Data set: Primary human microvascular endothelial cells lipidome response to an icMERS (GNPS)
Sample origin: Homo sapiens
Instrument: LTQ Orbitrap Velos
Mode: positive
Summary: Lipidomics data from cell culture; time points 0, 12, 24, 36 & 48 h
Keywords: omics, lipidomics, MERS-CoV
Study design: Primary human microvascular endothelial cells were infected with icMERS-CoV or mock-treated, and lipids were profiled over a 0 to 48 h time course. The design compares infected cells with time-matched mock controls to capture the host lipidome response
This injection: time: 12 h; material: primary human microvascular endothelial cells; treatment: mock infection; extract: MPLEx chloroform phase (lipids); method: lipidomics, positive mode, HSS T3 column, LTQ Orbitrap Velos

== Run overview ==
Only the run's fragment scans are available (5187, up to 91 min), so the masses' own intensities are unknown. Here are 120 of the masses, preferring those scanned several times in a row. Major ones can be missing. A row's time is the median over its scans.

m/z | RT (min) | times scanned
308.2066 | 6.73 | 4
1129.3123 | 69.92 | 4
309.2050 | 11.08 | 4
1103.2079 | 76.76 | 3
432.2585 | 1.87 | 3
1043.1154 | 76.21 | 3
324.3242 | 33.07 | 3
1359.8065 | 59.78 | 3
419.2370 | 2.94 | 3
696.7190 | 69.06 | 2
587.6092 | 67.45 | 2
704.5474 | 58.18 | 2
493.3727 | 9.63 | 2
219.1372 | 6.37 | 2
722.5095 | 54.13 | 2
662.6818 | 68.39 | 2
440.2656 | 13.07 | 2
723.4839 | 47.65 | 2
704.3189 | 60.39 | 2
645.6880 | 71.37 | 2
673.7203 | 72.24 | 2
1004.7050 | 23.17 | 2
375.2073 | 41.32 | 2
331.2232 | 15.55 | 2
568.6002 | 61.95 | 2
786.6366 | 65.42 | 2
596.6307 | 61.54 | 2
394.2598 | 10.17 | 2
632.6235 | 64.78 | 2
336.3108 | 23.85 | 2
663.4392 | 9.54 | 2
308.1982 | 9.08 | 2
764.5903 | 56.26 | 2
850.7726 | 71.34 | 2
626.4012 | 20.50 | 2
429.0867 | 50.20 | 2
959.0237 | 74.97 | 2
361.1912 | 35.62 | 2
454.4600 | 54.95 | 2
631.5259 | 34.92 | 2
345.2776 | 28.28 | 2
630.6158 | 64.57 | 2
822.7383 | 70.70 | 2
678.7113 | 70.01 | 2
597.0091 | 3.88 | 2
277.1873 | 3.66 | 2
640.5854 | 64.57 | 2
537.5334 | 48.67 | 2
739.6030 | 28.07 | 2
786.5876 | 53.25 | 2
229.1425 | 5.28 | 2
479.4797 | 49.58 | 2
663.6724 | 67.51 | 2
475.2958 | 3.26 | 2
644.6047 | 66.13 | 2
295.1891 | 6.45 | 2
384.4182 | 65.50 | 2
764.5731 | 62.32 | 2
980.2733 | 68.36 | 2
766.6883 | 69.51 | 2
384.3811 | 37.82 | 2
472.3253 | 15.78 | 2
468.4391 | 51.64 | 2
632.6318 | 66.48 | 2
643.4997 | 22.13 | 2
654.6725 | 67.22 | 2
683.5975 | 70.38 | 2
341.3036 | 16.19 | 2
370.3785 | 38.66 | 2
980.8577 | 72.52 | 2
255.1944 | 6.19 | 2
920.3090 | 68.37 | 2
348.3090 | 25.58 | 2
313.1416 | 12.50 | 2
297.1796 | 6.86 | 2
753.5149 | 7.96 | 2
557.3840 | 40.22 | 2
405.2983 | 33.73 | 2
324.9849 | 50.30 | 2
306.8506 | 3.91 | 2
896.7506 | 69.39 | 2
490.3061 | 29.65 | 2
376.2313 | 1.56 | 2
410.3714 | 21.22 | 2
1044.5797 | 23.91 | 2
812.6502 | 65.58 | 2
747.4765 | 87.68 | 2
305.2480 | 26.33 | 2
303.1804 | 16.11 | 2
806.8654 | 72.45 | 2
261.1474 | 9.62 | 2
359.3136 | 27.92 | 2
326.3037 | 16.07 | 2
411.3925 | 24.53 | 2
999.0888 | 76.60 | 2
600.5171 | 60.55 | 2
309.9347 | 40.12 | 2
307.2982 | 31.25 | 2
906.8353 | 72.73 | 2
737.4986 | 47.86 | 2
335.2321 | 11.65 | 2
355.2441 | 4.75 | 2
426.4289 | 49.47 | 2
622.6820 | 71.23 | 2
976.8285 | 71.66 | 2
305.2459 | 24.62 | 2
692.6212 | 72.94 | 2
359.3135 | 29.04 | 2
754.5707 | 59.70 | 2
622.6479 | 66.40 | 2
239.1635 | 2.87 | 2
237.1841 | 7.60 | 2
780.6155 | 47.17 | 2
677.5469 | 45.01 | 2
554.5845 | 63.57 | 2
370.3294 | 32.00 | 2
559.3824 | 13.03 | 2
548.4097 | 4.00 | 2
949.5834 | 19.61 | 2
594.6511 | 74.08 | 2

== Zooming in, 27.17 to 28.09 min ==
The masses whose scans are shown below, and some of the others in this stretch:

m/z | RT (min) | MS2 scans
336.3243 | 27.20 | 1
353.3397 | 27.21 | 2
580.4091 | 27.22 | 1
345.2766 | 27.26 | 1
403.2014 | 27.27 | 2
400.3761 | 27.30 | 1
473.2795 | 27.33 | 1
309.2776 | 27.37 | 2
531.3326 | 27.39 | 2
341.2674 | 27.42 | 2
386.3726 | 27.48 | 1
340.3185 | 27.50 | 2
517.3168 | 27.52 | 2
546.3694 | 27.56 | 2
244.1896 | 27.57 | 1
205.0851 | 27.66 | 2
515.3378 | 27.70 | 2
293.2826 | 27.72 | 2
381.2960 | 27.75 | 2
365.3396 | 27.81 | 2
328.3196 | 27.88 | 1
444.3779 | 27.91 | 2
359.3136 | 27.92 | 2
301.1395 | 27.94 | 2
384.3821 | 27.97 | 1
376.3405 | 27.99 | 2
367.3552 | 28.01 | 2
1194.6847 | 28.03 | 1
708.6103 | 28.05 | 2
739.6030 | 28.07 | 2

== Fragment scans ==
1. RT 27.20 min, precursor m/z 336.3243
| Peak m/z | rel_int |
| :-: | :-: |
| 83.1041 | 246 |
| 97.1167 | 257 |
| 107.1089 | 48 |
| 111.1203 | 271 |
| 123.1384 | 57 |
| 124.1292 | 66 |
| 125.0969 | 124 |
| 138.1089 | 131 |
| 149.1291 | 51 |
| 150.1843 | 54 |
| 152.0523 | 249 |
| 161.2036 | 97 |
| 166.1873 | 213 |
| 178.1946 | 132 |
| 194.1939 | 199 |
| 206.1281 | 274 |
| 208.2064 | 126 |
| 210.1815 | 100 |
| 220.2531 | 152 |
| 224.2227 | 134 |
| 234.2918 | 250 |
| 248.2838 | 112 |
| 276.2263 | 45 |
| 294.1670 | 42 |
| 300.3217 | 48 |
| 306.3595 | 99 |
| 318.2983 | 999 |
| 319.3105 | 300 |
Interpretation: Ion formula probably C22H42NO+. A better scan would help confirm this.

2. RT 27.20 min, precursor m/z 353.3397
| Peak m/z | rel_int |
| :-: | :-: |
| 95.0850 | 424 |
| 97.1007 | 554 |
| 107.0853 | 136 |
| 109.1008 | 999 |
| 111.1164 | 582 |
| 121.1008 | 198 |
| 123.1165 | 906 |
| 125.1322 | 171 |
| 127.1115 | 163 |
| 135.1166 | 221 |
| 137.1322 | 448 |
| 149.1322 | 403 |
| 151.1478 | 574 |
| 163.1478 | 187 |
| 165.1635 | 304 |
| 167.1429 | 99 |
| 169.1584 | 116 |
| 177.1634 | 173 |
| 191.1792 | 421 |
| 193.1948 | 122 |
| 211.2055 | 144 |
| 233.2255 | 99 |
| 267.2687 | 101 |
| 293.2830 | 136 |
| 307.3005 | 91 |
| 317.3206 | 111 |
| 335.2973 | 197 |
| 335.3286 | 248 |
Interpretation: Likely formula C23H44O2 ([M+H]+, ion C23H45O2+). (p = 0.92).
Peak formulas, by exact mass: 335.3286 C23H43O+ loss of H2O; 317.3206 C23H41+ loss of 2 H2O; 293.2830 C20H37O+ loss of C3H8O; 267.2687 C18H35O+ loss of C5H10O; 211.2055 C14H27O+; 193.1948 C14H25+; 191.1792 C14H23+; 177.1634 C13H21+; 169.1584 C11H21O+; 167.1429 C11H19O+; 165.1635 C12H21+; 163.1478 C12H19+; 151.1478 C11H19+; 149.1322 C11H17+; 137.1322 C10H17+; 135.1166 C10H15+; 127.1115 C8H15O+; 125.1322 C9H17+; 123.1165 C9H15+; 121.1008 C9H13+; 111.1164 C8H15+; 109.1008 C8H13+; 107.0853 C8H11+; 97.1007 C7H13+; 95.0850 C7H11+

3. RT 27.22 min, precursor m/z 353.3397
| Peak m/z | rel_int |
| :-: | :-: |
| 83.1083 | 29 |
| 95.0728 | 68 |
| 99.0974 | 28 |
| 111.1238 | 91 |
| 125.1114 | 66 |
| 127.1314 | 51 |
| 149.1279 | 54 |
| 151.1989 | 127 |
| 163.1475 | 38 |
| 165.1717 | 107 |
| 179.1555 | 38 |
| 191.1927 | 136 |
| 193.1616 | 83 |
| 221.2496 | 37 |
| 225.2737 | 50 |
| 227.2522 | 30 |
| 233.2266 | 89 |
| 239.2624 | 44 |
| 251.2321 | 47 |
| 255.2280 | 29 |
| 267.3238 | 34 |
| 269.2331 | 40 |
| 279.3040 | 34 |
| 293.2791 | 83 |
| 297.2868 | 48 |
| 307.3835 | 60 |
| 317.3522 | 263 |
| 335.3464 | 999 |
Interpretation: Ion formula C23H45O2+; adduct and structure open. A better scan would help confirm this. Much of the strong signal is not assigned to this ion.

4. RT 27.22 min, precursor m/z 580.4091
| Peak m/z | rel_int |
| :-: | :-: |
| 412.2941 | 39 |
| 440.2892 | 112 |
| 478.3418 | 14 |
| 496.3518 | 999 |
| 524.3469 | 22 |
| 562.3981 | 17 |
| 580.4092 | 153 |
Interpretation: Ion formula probably C35H54N3O4+. (p = 0.64).
Peak formulas, by exact mass: 580.4092 precursor; 496.3518 C30H46N3O3+ loss of C5H8O; 440.2892 C26H38N3O3+

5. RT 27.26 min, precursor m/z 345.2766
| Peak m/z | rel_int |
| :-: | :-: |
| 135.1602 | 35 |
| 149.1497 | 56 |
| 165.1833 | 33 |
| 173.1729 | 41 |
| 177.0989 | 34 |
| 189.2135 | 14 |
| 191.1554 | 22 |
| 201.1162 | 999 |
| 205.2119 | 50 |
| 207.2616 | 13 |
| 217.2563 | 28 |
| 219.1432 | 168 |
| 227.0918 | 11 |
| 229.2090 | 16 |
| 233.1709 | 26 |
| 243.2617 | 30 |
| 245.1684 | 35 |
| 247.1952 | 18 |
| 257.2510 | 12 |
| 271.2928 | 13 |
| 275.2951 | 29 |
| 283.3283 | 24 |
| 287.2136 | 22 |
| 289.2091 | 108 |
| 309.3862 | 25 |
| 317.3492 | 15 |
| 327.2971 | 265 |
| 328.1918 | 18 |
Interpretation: Ion formula probably C23H37O2+. A better scan would help confirm this. Much of the strong signal is not assigned to this ion.

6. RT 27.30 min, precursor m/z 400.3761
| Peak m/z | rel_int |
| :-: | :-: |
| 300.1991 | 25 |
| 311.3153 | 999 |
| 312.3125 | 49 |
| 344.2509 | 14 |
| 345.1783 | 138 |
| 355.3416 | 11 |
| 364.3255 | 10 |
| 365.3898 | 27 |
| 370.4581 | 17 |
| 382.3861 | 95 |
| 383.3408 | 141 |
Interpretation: Ion formula probably C24H50NO3+.

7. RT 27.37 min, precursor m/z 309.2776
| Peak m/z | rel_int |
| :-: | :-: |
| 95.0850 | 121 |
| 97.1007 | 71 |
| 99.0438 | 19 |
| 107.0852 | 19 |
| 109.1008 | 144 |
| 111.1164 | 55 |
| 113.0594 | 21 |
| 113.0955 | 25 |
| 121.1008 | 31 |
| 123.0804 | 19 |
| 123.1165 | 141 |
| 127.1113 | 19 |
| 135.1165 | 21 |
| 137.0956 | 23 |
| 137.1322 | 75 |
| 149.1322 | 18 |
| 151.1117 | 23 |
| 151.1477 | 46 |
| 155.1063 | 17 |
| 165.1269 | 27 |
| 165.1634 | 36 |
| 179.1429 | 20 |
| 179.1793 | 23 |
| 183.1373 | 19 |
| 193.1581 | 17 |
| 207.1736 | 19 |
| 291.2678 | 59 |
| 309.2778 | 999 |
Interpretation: Ion formula C20H37O2+; adduct and structure open. (p = 1.00).
Peak formulas, by exact mass: 309.2778 precursor; 291.2678 C20H35O+ loss of H2O; 207.1736 C14H23O+; 193.1581 C13H21O+; 183.1373 C11H19O2+; 179.1793 C13H23+; 179.1429 C12H19O+; 165.1634 C12H21+; 165.1269 C11H17O+; 155.1063 C9H15O2+; 151.1477 C11H19+; 151.1117 C10H15O+; 149.1322 C11H17+; 137.1322 C10H17+; 137.0956 C9H13O+; 135.1165 C10H15+; 127.1113 C8H15O+; 123.1165 C9H15+; 123.0804 C8H11O+; 121.1008 C9H13+; 113.0955 C7H13O+; 113.0594 C6H9O2+; 111.1164 C8H15+; 109.1008 C8H13+; 107.0852 C8H11+; 99.0438 C5H7O2+; 97.1007 C7H13+; 95.0850 C7H11+

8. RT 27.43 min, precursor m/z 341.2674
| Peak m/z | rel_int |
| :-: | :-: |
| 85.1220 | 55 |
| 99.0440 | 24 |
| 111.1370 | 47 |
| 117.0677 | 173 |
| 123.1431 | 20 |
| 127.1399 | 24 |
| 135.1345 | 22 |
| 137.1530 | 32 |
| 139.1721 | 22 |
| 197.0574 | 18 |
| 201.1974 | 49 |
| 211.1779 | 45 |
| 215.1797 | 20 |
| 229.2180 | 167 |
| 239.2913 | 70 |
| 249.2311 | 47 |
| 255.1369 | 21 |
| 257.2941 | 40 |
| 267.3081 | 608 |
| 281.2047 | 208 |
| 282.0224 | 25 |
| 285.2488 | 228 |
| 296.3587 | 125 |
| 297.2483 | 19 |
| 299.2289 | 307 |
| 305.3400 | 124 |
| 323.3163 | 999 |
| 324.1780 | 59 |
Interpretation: Ion formula probably C20H37O4+. Another ion of the same compound would help confirm this. Much of the strong signal is not assigned to this ion.

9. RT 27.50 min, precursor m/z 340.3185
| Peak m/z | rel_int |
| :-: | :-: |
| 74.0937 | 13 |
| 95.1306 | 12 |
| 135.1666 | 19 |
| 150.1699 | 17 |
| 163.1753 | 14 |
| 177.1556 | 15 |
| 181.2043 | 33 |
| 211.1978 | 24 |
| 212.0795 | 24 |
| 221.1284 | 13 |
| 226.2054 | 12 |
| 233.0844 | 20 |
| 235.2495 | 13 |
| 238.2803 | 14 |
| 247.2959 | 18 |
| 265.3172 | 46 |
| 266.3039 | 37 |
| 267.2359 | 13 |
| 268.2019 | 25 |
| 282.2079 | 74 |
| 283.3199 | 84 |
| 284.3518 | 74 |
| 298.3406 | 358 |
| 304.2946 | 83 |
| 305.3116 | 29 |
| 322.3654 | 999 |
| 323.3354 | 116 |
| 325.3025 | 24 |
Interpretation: Ion formula C21H42NO2+; adduct and structure open. A better scan would help confirm this. Much of the strong signal is not assigned to this ion.

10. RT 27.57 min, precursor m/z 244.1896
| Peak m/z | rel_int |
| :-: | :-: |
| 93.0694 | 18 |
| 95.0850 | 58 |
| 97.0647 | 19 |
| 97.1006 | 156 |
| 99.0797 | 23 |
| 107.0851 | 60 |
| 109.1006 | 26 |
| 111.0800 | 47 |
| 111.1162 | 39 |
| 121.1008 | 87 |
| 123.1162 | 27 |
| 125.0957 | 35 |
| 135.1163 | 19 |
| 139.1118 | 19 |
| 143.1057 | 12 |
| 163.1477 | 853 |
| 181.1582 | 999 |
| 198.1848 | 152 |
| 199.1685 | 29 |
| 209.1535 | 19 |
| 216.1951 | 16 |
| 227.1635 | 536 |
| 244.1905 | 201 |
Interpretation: Ion formula C13H26NO3+; adduct and structure open. (p = 1.00).
Peak formulas, by exact mass: 244.1905 precursor; 227.1635 C13H23O3+ loss of NH3; 198.1848 C12H24NO+ loss of CH2O2; 181.1582 C12H21O+ loss of CH5NO2; 163.1477 C12H19+; 121.1008 C9H13+; 111.0800 C7H11O+; 107.0851 C8H11+; 97.1006 C7H13+; 95.0850 C7H11+

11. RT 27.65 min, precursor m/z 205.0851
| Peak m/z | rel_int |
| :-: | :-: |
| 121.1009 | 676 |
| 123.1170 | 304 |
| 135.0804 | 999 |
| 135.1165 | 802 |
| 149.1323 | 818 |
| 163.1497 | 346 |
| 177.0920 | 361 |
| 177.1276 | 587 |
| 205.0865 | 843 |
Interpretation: Ion formula probably C12H13O3+. The call may need more than this one scan.

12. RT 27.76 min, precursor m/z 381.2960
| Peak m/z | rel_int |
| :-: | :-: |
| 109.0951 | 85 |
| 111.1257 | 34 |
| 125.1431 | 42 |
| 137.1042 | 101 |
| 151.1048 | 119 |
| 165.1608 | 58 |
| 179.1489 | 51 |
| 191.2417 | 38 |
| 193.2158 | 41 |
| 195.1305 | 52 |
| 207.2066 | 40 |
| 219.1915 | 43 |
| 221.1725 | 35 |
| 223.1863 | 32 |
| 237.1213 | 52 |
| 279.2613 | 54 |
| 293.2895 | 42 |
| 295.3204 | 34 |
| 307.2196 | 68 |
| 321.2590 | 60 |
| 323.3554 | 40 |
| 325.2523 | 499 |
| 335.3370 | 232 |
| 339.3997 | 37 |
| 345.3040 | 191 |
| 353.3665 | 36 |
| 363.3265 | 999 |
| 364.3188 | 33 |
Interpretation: Ion formula probably C21H42NaO4+. A better scan would help confirm this.

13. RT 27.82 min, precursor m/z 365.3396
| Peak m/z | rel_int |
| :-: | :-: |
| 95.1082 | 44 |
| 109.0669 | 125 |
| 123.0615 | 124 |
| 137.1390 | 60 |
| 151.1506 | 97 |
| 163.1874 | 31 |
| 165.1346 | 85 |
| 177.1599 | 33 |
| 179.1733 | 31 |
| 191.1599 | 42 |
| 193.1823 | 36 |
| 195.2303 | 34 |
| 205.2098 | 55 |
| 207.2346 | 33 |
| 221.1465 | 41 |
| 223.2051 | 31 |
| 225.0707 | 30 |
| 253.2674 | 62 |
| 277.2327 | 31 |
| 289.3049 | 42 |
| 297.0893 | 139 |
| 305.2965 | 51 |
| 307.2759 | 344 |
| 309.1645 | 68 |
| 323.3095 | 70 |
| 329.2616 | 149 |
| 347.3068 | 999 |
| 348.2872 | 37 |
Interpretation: Ion formula C24H45O2+; adduct and structure open. A better scan would help confirm this. Much of the strong signal is not assigned to this ion.

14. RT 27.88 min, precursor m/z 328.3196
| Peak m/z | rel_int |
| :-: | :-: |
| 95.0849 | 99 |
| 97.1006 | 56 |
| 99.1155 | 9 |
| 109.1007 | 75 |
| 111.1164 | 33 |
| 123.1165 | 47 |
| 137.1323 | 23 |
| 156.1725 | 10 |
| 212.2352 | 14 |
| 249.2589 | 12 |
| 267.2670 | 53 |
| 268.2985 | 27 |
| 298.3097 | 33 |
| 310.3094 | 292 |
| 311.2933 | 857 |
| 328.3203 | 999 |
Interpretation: Likely NAE 18:0, CCCCCCCCCCCCCCCCCC(=O)NCCO or a close isomer (C20H41NO2, [M+H]+). (p = 0.70). Class: Organonitrogen compounds.
Peak formulas, by exact mass: 328.3203 precursor; 311.2933 C20H39O2+ loss of NH3; 310.3094 C20H40NO+ loss of H2O; 267.2670 C18H35O+ loss of C2H7NO; 123.1165 C9H15+; 109.1007 C8H13+; 97.1006 C7H13+; 95.0849 C7H11+

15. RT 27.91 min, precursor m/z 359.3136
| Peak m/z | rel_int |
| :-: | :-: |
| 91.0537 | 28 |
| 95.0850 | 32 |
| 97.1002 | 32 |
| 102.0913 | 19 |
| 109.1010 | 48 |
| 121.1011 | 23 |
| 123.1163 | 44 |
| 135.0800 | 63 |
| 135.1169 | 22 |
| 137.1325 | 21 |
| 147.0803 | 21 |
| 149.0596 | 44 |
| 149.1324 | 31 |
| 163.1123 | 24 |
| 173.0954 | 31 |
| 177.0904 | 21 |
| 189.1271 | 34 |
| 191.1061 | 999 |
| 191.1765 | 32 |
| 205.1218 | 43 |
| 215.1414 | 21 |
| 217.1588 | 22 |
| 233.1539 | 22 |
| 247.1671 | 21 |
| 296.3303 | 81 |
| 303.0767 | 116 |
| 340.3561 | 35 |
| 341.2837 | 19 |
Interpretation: Ion formula probably C21H43O4+. Another ion of the same compound would help confirm this.

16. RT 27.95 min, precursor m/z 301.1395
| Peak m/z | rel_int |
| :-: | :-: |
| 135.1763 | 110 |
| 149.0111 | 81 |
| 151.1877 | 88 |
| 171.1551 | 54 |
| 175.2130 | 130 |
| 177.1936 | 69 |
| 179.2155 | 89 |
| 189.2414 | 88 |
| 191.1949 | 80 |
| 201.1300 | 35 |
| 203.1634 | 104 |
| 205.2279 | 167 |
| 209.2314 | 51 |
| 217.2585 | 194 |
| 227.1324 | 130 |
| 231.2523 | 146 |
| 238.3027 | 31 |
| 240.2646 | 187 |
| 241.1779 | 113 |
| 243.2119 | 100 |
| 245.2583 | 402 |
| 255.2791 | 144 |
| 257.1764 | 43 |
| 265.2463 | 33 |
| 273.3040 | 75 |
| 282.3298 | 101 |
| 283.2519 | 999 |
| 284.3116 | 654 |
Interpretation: Ion formula C16H22NaO4+; adduct and structure open. A better scan would help confirm this.

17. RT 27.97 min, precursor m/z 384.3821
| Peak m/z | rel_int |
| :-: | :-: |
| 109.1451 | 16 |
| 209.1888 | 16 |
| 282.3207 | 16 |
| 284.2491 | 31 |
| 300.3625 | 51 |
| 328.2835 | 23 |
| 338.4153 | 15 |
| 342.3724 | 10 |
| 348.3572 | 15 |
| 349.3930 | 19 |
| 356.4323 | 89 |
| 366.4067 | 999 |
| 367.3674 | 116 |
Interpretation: Ion formula probably C24H50NO2+. A better scan would help confirm this. Much of the strong signal is not assigned to this ion.

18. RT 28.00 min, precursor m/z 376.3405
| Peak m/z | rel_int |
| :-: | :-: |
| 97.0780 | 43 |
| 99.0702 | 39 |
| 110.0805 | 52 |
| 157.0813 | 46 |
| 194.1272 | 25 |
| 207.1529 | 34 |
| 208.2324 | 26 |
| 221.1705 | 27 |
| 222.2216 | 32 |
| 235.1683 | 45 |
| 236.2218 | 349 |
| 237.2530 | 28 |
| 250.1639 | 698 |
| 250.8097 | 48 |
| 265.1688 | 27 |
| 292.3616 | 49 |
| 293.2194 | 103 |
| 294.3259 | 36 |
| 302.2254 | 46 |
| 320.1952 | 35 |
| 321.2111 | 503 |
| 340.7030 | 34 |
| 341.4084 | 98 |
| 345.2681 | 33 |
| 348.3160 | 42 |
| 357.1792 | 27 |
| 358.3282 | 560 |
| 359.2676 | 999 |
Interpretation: Ion formula probably C21H46NO4+. Another ion of the same compound would help confirm this.

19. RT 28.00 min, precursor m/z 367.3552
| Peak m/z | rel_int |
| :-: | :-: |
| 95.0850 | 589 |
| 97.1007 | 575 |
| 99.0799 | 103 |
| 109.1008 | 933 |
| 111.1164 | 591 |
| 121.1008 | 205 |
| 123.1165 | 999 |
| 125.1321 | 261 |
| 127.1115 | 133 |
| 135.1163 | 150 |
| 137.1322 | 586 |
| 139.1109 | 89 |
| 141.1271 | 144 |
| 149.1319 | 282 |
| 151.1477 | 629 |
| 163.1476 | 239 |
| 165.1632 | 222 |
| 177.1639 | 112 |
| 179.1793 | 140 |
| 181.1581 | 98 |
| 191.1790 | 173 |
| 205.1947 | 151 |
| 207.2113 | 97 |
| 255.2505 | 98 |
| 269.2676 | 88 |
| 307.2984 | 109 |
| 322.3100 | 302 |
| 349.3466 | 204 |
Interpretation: Likely formula C24H46O2 ([M+H]+, ion C24H47O2+). (p = 0.96).
Peak formulas, by exact mass: 349.3466 C24H45O+ loss of H2O; 307.2984 C21H39O+ loss of C3H8O; 191.1790 C14H23+; 181.1581 C12H21O+; 179.1793 C13H23+; 177.1639 C13H21+; 165.1632 C12H21+; 163.1476 C12H19+; 151.1477 C11H19+; 149.1319 C11H17+; 141.1271 C9H17O+; 139.1109 C9H15O+; 137.1322 C10H17+; 135.1163 C10H15+; 127.1115 C8H15O+; 125.1321 C9H17+; 123.1165 C9H15+; 121.1008 C9H13+; 111.1164 C8H15+; 109.1008 C8H13+; 99.0799 C6H11O+; 97.1007 C7H13+; 95.0850 C7H11+

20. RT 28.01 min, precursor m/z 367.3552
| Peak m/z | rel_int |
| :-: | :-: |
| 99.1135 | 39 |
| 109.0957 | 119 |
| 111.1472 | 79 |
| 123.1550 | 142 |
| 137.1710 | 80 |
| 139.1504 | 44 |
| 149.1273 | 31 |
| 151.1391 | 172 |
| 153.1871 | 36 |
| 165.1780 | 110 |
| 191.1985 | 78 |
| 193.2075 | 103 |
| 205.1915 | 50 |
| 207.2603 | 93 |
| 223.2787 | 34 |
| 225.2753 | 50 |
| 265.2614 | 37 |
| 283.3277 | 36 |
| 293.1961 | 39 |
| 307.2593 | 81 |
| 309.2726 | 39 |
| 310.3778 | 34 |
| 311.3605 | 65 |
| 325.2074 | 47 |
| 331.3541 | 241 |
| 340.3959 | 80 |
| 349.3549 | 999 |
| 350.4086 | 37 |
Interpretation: Ion formula probably C24H47O2+. Much of the strong signal is not assigned to this ion.

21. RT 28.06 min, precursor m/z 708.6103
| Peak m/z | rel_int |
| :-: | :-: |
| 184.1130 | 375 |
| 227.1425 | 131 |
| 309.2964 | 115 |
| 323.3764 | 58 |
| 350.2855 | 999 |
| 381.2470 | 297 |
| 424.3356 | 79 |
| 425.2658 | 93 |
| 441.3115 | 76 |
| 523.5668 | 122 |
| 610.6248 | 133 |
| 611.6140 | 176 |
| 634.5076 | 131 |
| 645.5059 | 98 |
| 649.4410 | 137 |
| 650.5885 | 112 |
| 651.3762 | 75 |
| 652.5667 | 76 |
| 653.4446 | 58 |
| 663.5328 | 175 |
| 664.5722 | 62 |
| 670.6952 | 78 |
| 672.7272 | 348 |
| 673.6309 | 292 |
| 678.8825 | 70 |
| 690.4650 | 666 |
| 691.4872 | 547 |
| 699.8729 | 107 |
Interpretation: Ion formula probably C43H82NO6+. A better scan would help confirm this.

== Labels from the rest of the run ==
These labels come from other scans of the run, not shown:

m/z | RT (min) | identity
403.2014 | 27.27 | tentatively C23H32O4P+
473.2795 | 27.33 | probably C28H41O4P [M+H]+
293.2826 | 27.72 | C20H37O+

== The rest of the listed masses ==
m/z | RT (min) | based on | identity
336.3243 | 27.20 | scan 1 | tentatively C22H42NO+
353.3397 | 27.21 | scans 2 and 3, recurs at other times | probably C23H44O2 [M+H]+ (perhaps background, or a peak's tail)
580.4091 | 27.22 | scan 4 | tentatively C35H54N3O4+
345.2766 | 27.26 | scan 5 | tentatively C23H37O2+ (the spectrum may be mixed)
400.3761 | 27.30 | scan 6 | tentatively C24H50NO3+
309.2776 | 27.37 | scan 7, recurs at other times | C20H37O2+ (perhaps background, or a peak's tail)
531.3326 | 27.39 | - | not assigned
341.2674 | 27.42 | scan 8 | tentatively C20H37O4+ (the spectrum may be mixed)
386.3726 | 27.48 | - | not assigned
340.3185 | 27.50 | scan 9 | probably C21H42NO2+ (the spectrum may be mixed)
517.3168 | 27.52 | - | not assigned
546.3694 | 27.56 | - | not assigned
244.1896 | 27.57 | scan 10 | C13H26NO3+
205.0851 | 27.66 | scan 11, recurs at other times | tentatively C12H13O3+ (perhaps background, or a peak's tail)
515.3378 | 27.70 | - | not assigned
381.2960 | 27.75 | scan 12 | tentatively C21H42NaO4+
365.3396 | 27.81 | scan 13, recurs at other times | probably C24H45O2+ (the spectrum may be mixed) (perhaps background, or a peak's tail)
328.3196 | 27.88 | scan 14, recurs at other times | likely NAE 18:0 or an isomer, C20H41NO2 [M+H]+ (perhaps background, or a peak's tail)
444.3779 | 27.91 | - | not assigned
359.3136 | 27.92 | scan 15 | tentatively C21H43O4+
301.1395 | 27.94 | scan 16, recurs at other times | probably C16H22NaO4+ (perhaps background, or a peak's tail)
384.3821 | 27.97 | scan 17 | tentatively C24H50NO2+ (the spectrum may be mixed)
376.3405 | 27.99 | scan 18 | tentatively C21H46NO4+
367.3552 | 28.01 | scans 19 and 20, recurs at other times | probably C24H46O2 [M+H]+ (perhaps background, or a peak's tail)
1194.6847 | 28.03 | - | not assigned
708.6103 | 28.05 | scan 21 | tentatively C43H82NO6+
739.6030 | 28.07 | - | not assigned